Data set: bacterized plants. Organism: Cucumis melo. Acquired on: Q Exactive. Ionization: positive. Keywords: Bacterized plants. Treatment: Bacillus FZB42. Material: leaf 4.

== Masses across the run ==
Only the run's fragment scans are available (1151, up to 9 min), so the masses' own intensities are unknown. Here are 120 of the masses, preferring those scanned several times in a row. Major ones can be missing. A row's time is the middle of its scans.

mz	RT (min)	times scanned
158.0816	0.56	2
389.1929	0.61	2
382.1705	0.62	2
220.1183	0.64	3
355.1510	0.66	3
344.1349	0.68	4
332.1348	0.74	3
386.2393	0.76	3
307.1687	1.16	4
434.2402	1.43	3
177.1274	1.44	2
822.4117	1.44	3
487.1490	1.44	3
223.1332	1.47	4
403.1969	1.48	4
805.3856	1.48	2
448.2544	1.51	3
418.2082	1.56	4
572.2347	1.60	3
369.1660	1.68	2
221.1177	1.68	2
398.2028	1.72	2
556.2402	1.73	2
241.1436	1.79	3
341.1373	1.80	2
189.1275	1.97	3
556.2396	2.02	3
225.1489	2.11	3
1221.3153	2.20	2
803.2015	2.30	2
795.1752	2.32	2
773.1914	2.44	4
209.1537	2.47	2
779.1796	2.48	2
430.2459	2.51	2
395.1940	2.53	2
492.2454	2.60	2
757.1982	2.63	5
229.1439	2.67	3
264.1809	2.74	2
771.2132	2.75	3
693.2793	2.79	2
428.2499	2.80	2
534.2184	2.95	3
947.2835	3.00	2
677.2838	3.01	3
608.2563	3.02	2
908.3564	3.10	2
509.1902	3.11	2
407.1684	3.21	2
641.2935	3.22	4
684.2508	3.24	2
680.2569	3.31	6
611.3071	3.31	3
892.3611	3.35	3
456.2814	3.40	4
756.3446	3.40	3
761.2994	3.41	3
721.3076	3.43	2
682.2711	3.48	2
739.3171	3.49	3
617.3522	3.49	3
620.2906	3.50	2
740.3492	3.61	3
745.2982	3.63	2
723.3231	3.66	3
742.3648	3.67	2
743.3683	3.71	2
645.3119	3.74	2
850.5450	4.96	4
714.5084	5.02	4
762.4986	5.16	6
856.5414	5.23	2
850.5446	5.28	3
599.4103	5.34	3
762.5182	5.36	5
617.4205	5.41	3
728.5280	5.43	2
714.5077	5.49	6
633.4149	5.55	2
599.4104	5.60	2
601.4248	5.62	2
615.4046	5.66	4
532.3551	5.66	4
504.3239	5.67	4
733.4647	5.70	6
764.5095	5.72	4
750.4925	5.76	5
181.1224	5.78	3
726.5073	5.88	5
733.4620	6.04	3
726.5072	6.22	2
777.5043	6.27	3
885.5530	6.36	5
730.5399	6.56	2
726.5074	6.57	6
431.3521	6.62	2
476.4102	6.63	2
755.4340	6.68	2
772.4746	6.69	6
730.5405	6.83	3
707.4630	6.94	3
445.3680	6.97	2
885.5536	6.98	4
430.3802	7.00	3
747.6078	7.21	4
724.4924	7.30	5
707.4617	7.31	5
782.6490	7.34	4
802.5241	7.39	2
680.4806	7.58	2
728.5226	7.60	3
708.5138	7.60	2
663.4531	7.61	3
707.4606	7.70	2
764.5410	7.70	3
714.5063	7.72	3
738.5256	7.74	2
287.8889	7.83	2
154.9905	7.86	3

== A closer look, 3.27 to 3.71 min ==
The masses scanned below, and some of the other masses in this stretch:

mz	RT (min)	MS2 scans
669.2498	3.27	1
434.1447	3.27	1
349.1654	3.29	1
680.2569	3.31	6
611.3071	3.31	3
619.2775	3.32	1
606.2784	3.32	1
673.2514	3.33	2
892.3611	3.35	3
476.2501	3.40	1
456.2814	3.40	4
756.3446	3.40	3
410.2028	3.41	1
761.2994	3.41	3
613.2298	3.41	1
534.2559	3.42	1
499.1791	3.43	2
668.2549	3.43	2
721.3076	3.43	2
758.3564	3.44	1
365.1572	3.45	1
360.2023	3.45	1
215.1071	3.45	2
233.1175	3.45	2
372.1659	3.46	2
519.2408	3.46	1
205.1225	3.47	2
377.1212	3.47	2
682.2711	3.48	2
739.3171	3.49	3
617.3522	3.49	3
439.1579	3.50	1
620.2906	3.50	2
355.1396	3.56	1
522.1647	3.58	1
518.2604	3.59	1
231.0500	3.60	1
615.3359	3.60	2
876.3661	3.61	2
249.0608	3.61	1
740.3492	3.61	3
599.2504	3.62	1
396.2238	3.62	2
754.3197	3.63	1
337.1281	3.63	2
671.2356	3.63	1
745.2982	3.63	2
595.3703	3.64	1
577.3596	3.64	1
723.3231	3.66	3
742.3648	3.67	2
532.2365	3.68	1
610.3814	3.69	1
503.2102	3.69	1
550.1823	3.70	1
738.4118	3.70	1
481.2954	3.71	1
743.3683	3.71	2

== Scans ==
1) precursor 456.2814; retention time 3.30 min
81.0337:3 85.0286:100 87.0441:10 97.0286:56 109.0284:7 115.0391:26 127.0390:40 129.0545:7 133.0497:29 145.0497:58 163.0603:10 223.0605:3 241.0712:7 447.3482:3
Tentatively CCCCCCCCOC1OC(COC2OC(C)C(O)C(O)C2O)C(O)C(O)C1O or a related isomer (C20H38O10, [M+NH4]+). (p = 0.52).
Peak assignments:
85.0286: C4H5O2+
87.0441: C4H7O2+
97.0286: C5H5O2+
109.0284: C6H5O2+
115.0391: C5H7O3+
127.0390: C6H7O3+
129.0545: C6H9O3+
133.0497: C5H9O4+
145.0497: C6H9O4+
163.0603: C6H11O5+
241.0712: C11H13O6+

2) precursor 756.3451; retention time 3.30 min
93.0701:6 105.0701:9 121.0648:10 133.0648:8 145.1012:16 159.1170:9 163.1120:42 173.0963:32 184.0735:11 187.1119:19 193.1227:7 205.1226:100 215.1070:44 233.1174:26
Best ion formula, uncertain: C36H54NO16+. (p = 0.57).
Peak assignments:
93.0701: C7H9+
105.0701: C8H9+
121.0648: C8H9O+
133.0648: C9H9O+
145.1012: C11H13+
159.1170: C12H15+
163.1120: C11H15O+
173.0963: C12H13O+
187.1119: C13H15O+
193.1227: C12H17O2+
205.1226: C13H17O2+
215.1070: C14H15O2+
233.1174: C14H17O3+

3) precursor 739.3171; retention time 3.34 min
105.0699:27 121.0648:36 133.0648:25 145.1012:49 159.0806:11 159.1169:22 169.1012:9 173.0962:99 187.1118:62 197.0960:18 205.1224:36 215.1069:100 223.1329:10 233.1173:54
Best ion formula, uncertain: C36H51O16+. Another ion of the same compound would help confirm this. (p = 0.88).
Peak assignments:
105.0699: C8H9+
121.0648: C8H9O+
133.0648: C9H9O+
145.1012: C11H13+
159.0806: C11H11O+
159.1169: C12H15+
169.1012: C13H13+
173.0962: C12H13O+
187.1118: C13H15O+
197.0960: C14H13O+
205.1224: C13H17O2+
215.1069: C14H15O2+
223.1329: C13H19O3+
233.1173: C14H17O3+

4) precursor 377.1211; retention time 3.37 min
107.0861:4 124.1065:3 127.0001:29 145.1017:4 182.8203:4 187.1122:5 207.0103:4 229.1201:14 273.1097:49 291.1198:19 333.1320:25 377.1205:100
Ion C17H22NaO8+, likely [M+Na]+ of C17H22O8; structure open. (p = 0.97). Likely class: Carboxylic acids and derivatives.
Peak assignments:
107.0861: C8H11+
127.0001: C3H4NaO4+
145.1017: C11H13+
187.1122: C13H15O+
207.0103: C4H8NaO8+
229.1201: C13H18NaO2+
273.1097: C14H18NaO4+
291.1198: C14H20NaO5+ (C3H2O3 lost)
333.1320: C16H22NaO6+ (CO2 lost)
377.1205: C17H22NaO8+ (precursor)

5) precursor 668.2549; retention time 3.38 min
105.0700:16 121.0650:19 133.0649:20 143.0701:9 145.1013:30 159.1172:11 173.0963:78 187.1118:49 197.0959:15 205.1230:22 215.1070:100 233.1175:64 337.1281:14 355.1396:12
Ion C31H42NO15+, likely [M+NH4]+ of C31H38O15; structure open. (p = 0.72).
Peak assignments:
105.0700: C8H9+
121.0650: C8H9O+
133.0649: C9H9O+
143.0701: C7H11O3+
145.1013: C11H13+
159.1172: C12H15+
173.0963: C12H13O+
187.1118: C13H15O+
197.0959: C14H13O+
205.1230: C13H17O2+
215.1070: C14H15O2+
233.1175: C14H17O3+
337.1281: C17H21O7+
355.1396: C17H23O8+

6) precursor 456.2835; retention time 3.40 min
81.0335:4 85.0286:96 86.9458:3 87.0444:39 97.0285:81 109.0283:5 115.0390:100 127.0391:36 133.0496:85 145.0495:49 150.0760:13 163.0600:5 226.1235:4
Tentatively CCCCCCCCOC1OC(COC2OC(C)C(O)C(O)C2O)C(O)C(O)C1O or a related isomer (C20H38O10, [M+NH4]+). (p = 0.52). Likely class: Fatty Acyls.
Peak assignments:
85.0286: C4H5O2+
87.0444: C4H7O2+
97.0285: C5H5O2+
109.0283: C6H5O2+
115.0390: C5H7O3+
127.0391: C6H7O3+
133.0496: C5H9O4+
145.0495: C6H9O4+
150.0760: C5H12NO4+
163.0600: C6H11O5+

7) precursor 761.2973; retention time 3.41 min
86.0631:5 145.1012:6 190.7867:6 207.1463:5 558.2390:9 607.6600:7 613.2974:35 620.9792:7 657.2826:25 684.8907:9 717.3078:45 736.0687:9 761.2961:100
Best ion formula, uncertain: C36H50NaO16+. A better scan would help confirm this. (p = 0.69).
Peak assignments:
145.1012: C11H13+
613.2974: C32H46NaO10+
717.3078: C35H50NaO14+ (CO2 lost)
761.2961: C36H50NaO16+ (precursor)

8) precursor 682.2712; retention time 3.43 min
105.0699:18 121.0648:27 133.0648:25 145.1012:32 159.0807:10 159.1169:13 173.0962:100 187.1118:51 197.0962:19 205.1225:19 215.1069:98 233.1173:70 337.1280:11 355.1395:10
Tentative formulas, best first: C32H44NO15+, score 0.77. Top candidate: [M+NH4]+ of C32H40O15. Assuming C32H44NO15+: assigned ions: 355.1395 C17H23O8+, 337.1280 C17H21O7+, 233.1173 C14H17O3+, 215.1069 C14H15O2+, 205.1225 C13H17O2+, 197.0962 C14H13O+, 187.1118 C13H15O+, 173.0962 C12H13O+, 159.1169 C12H15+, 159.0807 C11H11O+, 145.1012 C11H13+, 133.0648 C9H9O+, 121.0648 C8H9O+, 105.0699 C8H9+.

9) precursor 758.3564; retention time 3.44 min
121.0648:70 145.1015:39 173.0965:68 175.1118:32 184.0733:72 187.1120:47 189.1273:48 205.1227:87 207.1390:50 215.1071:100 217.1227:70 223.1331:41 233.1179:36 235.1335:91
By mass alone: 145.1015 C11H13+. Tentative formulas, best first: C43H52NO11+, score 0.14.

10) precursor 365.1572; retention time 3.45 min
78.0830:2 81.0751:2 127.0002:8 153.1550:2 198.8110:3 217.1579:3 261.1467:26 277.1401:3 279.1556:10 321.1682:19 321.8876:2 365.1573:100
Ion C17H26NaO7+, likely [M+Na]+ of C17H26O7; structure open. (p = 0.98).
Peak assignments:
127.0002: C3H4NaO4+
217.1579: C15H21O+
261.1467: C14H22NaO3+
277.1401: C14H22NaO4+ (C3H4O3 lost)
279.1556: C14H24NaO4+ (C3H2O3 lost)
321.1682: C16H26NaO5+ (CO2 lost)
365.1573: C17H26NaO7+ (precursor)

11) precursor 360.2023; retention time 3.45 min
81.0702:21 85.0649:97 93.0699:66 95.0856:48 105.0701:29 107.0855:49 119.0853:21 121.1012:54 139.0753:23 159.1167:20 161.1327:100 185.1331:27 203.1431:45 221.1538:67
Appears at about the same time as scan 10, and the two masses fit one molecule, C17H26O7, as [M+Na]+ there and [M+NH4]+ here. The ion is then C17H30NO7+.
Peak assignments:
81.0702: C6H9+
85.0649: C5H9O+
93.0699: C7H9+
95.0856: C7H11+
105.0701: C8H9+
107.0855: C8H11+
119.0853: C9H11+
121.1012: C9H13+
139.0753: C8H11O2+
159.1167: C12H15+
161.1327: C12H17+
185.1331: C14H17+
203.1431: C14H19O+
221.1538: C14H21O2+

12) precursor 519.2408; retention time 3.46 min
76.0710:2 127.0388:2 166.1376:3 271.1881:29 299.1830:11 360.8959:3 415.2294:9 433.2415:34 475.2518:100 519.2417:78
Ion C22H40NaO12+, likely [M+Na]+ of C22H40O12; structure open. (p = 0.97).
Peak assignments:
271.1881: C13H28NaO4+
299.1830: C14H28NaO5+
415.2294: C19H36NaO8+
433.2415: C19H38NaO9+ (C3H2O3 lost)
475.2518: C21H40NaO10+ (CO2 lost)
519.2417: C22H40NaO12+ (precursor)

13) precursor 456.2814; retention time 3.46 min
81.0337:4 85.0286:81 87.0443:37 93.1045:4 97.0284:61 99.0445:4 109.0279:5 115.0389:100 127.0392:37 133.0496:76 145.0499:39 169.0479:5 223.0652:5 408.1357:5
Tentatively CCCCCCCCOC1OC(COC2OC(C)C(O)C(O)C2O)C(O)C(O)C1O or a related isomer (C20H38O10, [M+NH4]+). (p = 0.52).
Peak assignments:
81.0337: C5H5O+
85.0286: C4H5O2+
87.0443: C4H7O2+
97.0284: C5H5O2+
99.0445: C5H7O2+
109.0279: C6H5O2+
115.0389: C5H7O3+
127.0392: C6H7O3+
133.0496: C5H9O4+
145.0499: C6H9O4+

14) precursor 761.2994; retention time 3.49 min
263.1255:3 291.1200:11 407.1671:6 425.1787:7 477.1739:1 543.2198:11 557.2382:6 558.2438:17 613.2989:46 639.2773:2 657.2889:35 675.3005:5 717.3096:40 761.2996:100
Ion C36H50NaO16+, likely [M+Na]+ of C36H50O16; structure open. (p = 0.88).
Peak assignments:
263.1255: C13H20NaO4+
291.1200: C14H20NaO5+
407.1671: C19H28NaO8+
543.2198: C27H36NaO10+
717.3096: C35H50NaO14+ (CO2 lost)
761.2996: C36H50NaO16+ (precursor)

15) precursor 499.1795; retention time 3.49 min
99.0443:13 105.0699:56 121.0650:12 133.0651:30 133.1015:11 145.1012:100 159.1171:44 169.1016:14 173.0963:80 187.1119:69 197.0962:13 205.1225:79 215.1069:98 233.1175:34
Best ion formula, uncertain: C23H31O12+. (p = 0.81).
Peak assignments:
99.0443: C5H7O2+
105.0699: C8H9+
121.0650: C8H9O+
133.0651: C9H9O+
133.1015: C10H13+
145.1012: C11H13+
159.1171: C12H15+
169.1016: C13H13+
173.0963: C12H13O+
187.1119: C13H15O+
197.0962: C14H13O+
205.1225: C13H17O2+
215.1069: C14H15O2+
233.1175: C14H17O3+

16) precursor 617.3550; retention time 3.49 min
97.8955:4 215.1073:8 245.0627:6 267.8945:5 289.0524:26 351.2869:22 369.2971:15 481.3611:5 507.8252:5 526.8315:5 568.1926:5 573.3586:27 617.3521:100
Ion C29H54NaO12+, likely [M+Na]+ of C29H54O12; structure open. (p = 0.84).
Peak assignments:
215.1073: C14H15O2+
245.0627: C8H14NaO7+
289.0524: C9H14NaO9+
351.2869: C20H40NaO3+
369.2971: C20H42NaO4+
573.3586: C28H54NaO10+ (CO2 lost)
617.3521: C29H54NaO12+ (precursor)

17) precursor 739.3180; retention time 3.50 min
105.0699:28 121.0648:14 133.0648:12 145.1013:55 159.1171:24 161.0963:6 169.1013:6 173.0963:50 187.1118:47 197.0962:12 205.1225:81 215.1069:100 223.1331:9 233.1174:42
Comes out with scan 14, and together they fit one molecule, C36H50O16, as [M+Na]+ there and [M+H]+ here. So this ion is probably C36H51O16+.
Peak assignments:
105.0699: C8H9+
121.0648: C8H9O+
133.0648: C9H9O+
145.1013: C11H13+
159.1171: C12H15+
161.0963: C11H13O+
169.1013: C13H13+
173.0963: C12H13O+
187.1118: C13H15O+
197.0962: C14H13O+
205.1225: C13H17O2+
215.1069: C14H15O2+
223.1331: C13H19O3+
233.1174: C14H17O3+

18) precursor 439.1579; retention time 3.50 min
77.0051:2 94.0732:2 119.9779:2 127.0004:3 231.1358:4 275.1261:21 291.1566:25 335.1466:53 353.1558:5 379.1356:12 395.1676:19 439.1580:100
Ion C19H28NaO10+, likely [M+Na]+ of C19H28O10; structure open. (p = 0.99).
Peak assignments:
127.0004: C3H4NaO4+
231.1358: C13H20NaO2+
275.1261: C14H20NaO4+
291.1566: C15H24NaO4+
335.1466: C16H24NaO6+
353.1558: C16H26NaO7+ (C3H2O3 lost)
379.1356: C17H24NaO8+ (C2H4O2 lost)
395.1676: C18H28NaO8+ (CO2 lost)
439.1580: C19H28NaO10+ (precursor)

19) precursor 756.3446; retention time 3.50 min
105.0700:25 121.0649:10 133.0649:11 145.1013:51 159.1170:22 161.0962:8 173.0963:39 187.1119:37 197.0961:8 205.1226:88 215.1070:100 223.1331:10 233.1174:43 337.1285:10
Elutes with scan 14, and the two masses fit one molecule, C36H50O16, as [M+Na]+ there and [M+NH4]+ here. So this ion is probably C36H54NO16+.
Peak assignments:
105.0700: C8H9+
121.0649: C8H9O+
133.0649: C9H9O+
145.1013: C11H13+
159.1170: C12H15+
161.0962: C11H13O+
173.0963: C12H13O+
187.1119: C13H15O+
197.0961: C14H13O+
205.1226: C13H17O2+
215.1070: C14H15O2+
223.1331: C13H19O3+
233.1174: C14H17O3+
337.1285: C17H21O7+

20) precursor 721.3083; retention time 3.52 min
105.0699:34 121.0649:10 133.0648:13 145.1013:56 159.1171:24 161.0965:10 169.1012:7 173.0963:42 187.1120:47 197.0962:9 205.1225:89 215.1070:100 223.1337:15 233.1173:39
Tentative formulas, best first: C36H49O15+, score 0.66. Top candidate: [M+H]+ of C36H48O15. Assuming C36H49O15+: assigned ions: 233.1173 C14H17O3+, 223.1337 C13H19O3+, 215.1070 C14H15O2+, 205.1225 C13H17O2+, 197.0962 C14H13O+, 187.1120 C13H15O+, 173.0963 C12H13O+, 169.1012 C13H13+, 161.0965 C11H13O+, 159.1171 C12H15+, 145.1013 C11H13+, 133.0648 C9H9O+, 121.0649 C8H9O+, 105.0699 C8H9+.

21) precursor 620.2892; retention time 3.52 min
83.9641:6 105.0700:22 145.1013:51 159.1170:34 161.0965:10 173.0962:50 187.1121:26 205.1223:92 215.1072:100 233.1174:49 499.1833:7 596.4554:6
By mass alone: 159.1170 C12H15+, 145.1013 C11H13+, 105.0700 C8H9+. Tentative formulas, best first: C28H46NO14+, score 0.12.

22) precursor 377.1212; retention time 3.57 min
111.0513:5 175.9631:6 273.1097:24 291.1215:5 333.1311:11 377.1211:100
Best ion formula, uncertain: C17H22NaO8+. (p = 0.86).
Possible structures for C17H22O8 [M+Na]+ (probability):
CC1C(=O)OC2CC3C(O)CCC(C)(OC(=O)C(=O)CO)C3C(=O)C21, p=0.37
something else, p=0.63
Peak assignments:
273.1097: C14H18NaO4+
291.1215: C14H20NaO5+ (C3H2O3 lost)
333.1311: C16H22NaO6+ (CO2 lost)
377.1211: C17H22NaO8+ (precursor)

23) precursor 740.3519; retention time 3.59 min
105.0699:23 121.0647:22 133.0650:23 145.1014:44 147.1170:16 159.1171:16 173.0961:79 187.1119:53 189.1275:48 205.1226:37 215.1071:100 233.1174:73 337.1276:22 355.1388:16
Best ion formula, uncertain: C36H54NO15+. (p = 0.64).
Peak assignments:
105.0699: C8H9+
121.0647: C8H9O+
133.0650: C9H9O+
145.1014: C11H13+
147.1170: C11H15+
159.1171: C12H15+
173.0961: C12H13O+
187.1119: C13H15O+
189.1275: C13H17O+
205.1226: C13H17O2+
215.1071: C14H15O2+
233.1174: C14H17O3+
337.1276: C17H21O7+
355.1388: C17H23O8+

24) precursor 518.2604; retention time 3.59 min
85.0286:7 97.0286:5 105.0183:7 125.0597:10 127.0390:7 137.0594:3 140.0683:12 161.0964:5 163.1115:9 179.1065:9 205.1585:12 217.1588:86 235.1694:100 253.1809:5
Ion C24H40NO11+, likely [M+NH4]+ of C24H36O11; structure open. (p = 0.98).
Peak assignments:
85.0286: C4H5O2+
97.0286: C5H5O2+
105.0183: C3H5O4+
125.0597: C7H9O2+
127.0390: C6H7O3+
161.0964: C11H13O+
163.1115: C11H15O+
179.1065: C11H15O2+
205.1585: C14H21O+
217.1588: C15H21O+
235.1694: C15H23O2+
253.1809: C15H25O3+

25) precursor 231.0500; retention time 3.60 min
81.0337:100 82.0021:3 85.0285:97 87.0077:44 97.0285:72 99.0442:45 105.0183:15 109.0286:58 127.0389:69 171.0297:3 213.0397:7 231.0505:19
The ion is C9H11O7+. (p = 0.99).
Peak assignments:
81.0337: C5H5O+
85.0285: C4H5O2+
87.0077: C3H3O3+
97.0285: C5H5O2+
99.0442: C5H7O2+
105.0183: C3H5O4+
109.0286: C6H5O2+
127.0389: C6H7O3+
213.0397: C9H9O6+ (H2O lost)
231.0505: C9H11O7+ (precursor)

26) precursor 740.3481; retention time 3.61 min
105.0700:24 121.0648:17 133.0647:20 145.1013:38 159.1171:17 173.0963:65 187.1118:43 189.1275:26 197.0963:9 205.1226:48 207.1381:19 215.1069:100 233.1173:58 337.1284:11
Best ion formula, uncertain: C36H54NO15+. (p = 0.64).
Peak assignments:
105.0700: C8H9+
121.0648: C8H9O+
133.0647: C9H9O+
145.1013: C11H13+
159.1171: C12H15+
173.0963: C12H13O+
187.1118: C13H15O+
189.1275: C13H17O+
197.0963: C14H13O+
205.1226: C13H17O2+
207.1381: C13H19O2+
215.1069: C14H15O2+
233.1173: C14H17O3+
337.1284: C17H21O7+

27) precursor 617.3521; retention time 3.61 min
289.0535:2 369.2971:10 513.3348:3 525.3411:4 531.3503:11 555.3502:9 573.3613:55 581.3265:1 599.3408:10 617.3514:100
Ion C29H54NaO12+, likely [M+Na]+ of C29H54O12; structure open. (p = 0.76).
Peak assignments:
369.2971: C20H42NaO4+
531.3503: C26H52NaO9+ (C3H2O3 lost)
555.3502: C28H52NaO9+ (CH2O3 lost)
573.3613: C28H54NaO10+ (CO2 lost)
599.3408: C29H52NaO11+ (H2O lost)
617.3514: C29H54NaO12+ (precursor)

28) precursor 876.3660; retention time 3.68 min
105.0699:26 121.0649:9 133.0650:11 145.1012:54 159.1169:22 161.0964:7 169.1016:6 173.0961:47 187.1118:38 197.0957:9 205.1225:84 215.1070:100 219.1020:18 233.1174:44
By mass alone: 169.1016 C13H13+, 159.1169 C12H15+, 145.1012 C11H13+, 121.0649 C8H9O+, 105.0699 C8H9+.

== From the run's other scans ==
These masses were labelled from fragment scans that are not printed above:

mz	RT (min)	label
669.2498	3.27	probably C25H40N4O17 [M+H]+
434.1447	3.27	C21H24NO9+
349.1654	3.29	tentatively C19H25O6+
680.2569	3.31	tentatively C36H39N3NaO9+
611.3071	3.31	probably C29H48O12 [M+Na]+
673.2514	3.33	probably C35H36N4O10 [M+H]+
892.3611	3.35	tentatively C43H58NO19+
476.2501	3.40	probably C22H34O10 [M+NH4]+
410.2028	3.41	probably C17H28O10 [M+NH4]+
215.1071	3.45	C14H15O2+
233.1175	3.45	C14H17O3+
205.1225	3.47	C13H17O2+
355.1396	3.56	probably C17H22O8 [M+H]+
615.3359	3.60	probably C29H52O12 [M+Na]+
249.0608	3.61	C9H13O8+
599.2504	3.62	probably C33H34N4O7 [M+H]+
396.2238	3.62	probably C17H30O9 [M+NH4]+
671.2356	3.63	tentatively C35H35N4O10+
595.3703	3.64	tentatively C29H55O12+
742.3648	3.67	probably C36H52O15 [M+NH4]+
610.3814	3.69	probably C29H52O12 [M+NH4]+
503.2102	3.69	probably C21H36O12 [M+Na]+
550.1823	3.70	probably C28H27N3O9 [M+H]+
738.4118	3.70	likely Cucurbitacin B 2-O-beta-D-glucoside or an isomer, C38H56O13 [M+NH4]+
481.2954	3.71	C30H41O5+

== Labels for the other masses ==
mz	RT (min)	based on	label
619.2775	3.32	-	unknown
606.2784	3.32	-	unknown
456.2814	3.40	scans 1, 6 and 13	tentatively CCCCCCCCOC1OC(COC2OC(C)C(O)C(O)C2O)C(O)C(O)C1O or an isomer, C20H38O10 [M+NH4]+
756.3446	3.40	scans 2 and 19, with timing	probably [M+NH4]+ of the molecule that gives 761.2994 (C36H50O16)
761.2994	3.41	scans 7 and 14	probably C36H50O16 [M+Na]+
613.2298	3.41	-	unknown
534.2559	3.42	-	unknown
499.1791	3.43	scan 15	tentatively C23H31O12+
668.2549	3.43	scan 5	probably C31H38O15 [M+NH4]+
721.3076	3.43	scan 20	unknown
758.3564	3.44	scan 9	unknown
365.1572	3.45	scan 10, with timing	probably [M+Na]+ of the molecule that gives 360.2023 (C17H26O7)
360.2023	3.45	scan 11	probably C17H26O7 [M+NH4]+
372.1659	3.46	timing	probably [M+NH4]+ of the molecule that gives 377.1212 (C17H22O8)
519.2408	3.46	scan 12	probably C22H40O12 [M+Na]+
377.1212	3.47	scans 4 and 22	probably C17H22O8 [M+Na]+
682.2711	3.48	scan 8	unknown
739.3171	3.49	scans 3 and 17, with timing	probably [M+H]+ of the molecule that gives 761.2994 (C36H50O16)
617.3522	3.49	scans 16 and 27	probably C29H54O12 [M+Na]+
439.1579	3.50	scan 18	probably C19H28O10 [M+Na]+
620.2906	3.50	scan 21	unknown
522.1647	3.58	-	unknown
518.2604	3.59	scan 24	probably C24H36O11 [M+NH4]+
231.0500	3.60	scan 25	C9H11O7+
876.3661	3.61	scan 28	unknown
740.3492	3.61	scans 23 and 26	tentatively C36H54NO15+
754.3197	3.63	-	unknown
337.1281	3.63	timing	probably [M+H-H2O]+ of the molecule that gives 355.1396 (C17H22O8)
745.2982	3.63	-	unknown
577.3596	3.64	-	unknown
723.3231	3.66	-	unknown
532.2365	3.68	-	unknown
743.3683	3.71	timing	probably [M+Na]+ of the molecule that gives 738.4118 (likely Cucurbitacin B 2-O-beta-D-glucoside or an isomer)

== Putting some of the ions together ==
- At 3.41 min, 3 masses probably come from one molecule, C36H50O16: 761.2994 [M+Na]+, 739.3171 [M+H]+ and 756.3446 [M+NH4]+.
- At 3.45 min, 2 masses probably come from one molecule, C17H26O7: 360.2023 [M+NH4]+ and 365.1572 [M+Na]+.
- At 3.47 min, 2 masses probably come from one molecule, C17H22O8: 377.1212 [M+Na]+ and 372.1659 [M+NH4]+.
- At 3.56 min, 2 masses probably come from one molecule, C17H22O8: 355.1396 [M+H]+ and 337.1281 [M+H-H2O]+.
- At 3.70 min, 2 masses probably come from one molecule, likely Cucurbitacin B 2-O-beta-D-glucoside or an isomer (C38H56O13): 738.4118 [M+NH4]+ and 743.3683 [M+Na]+.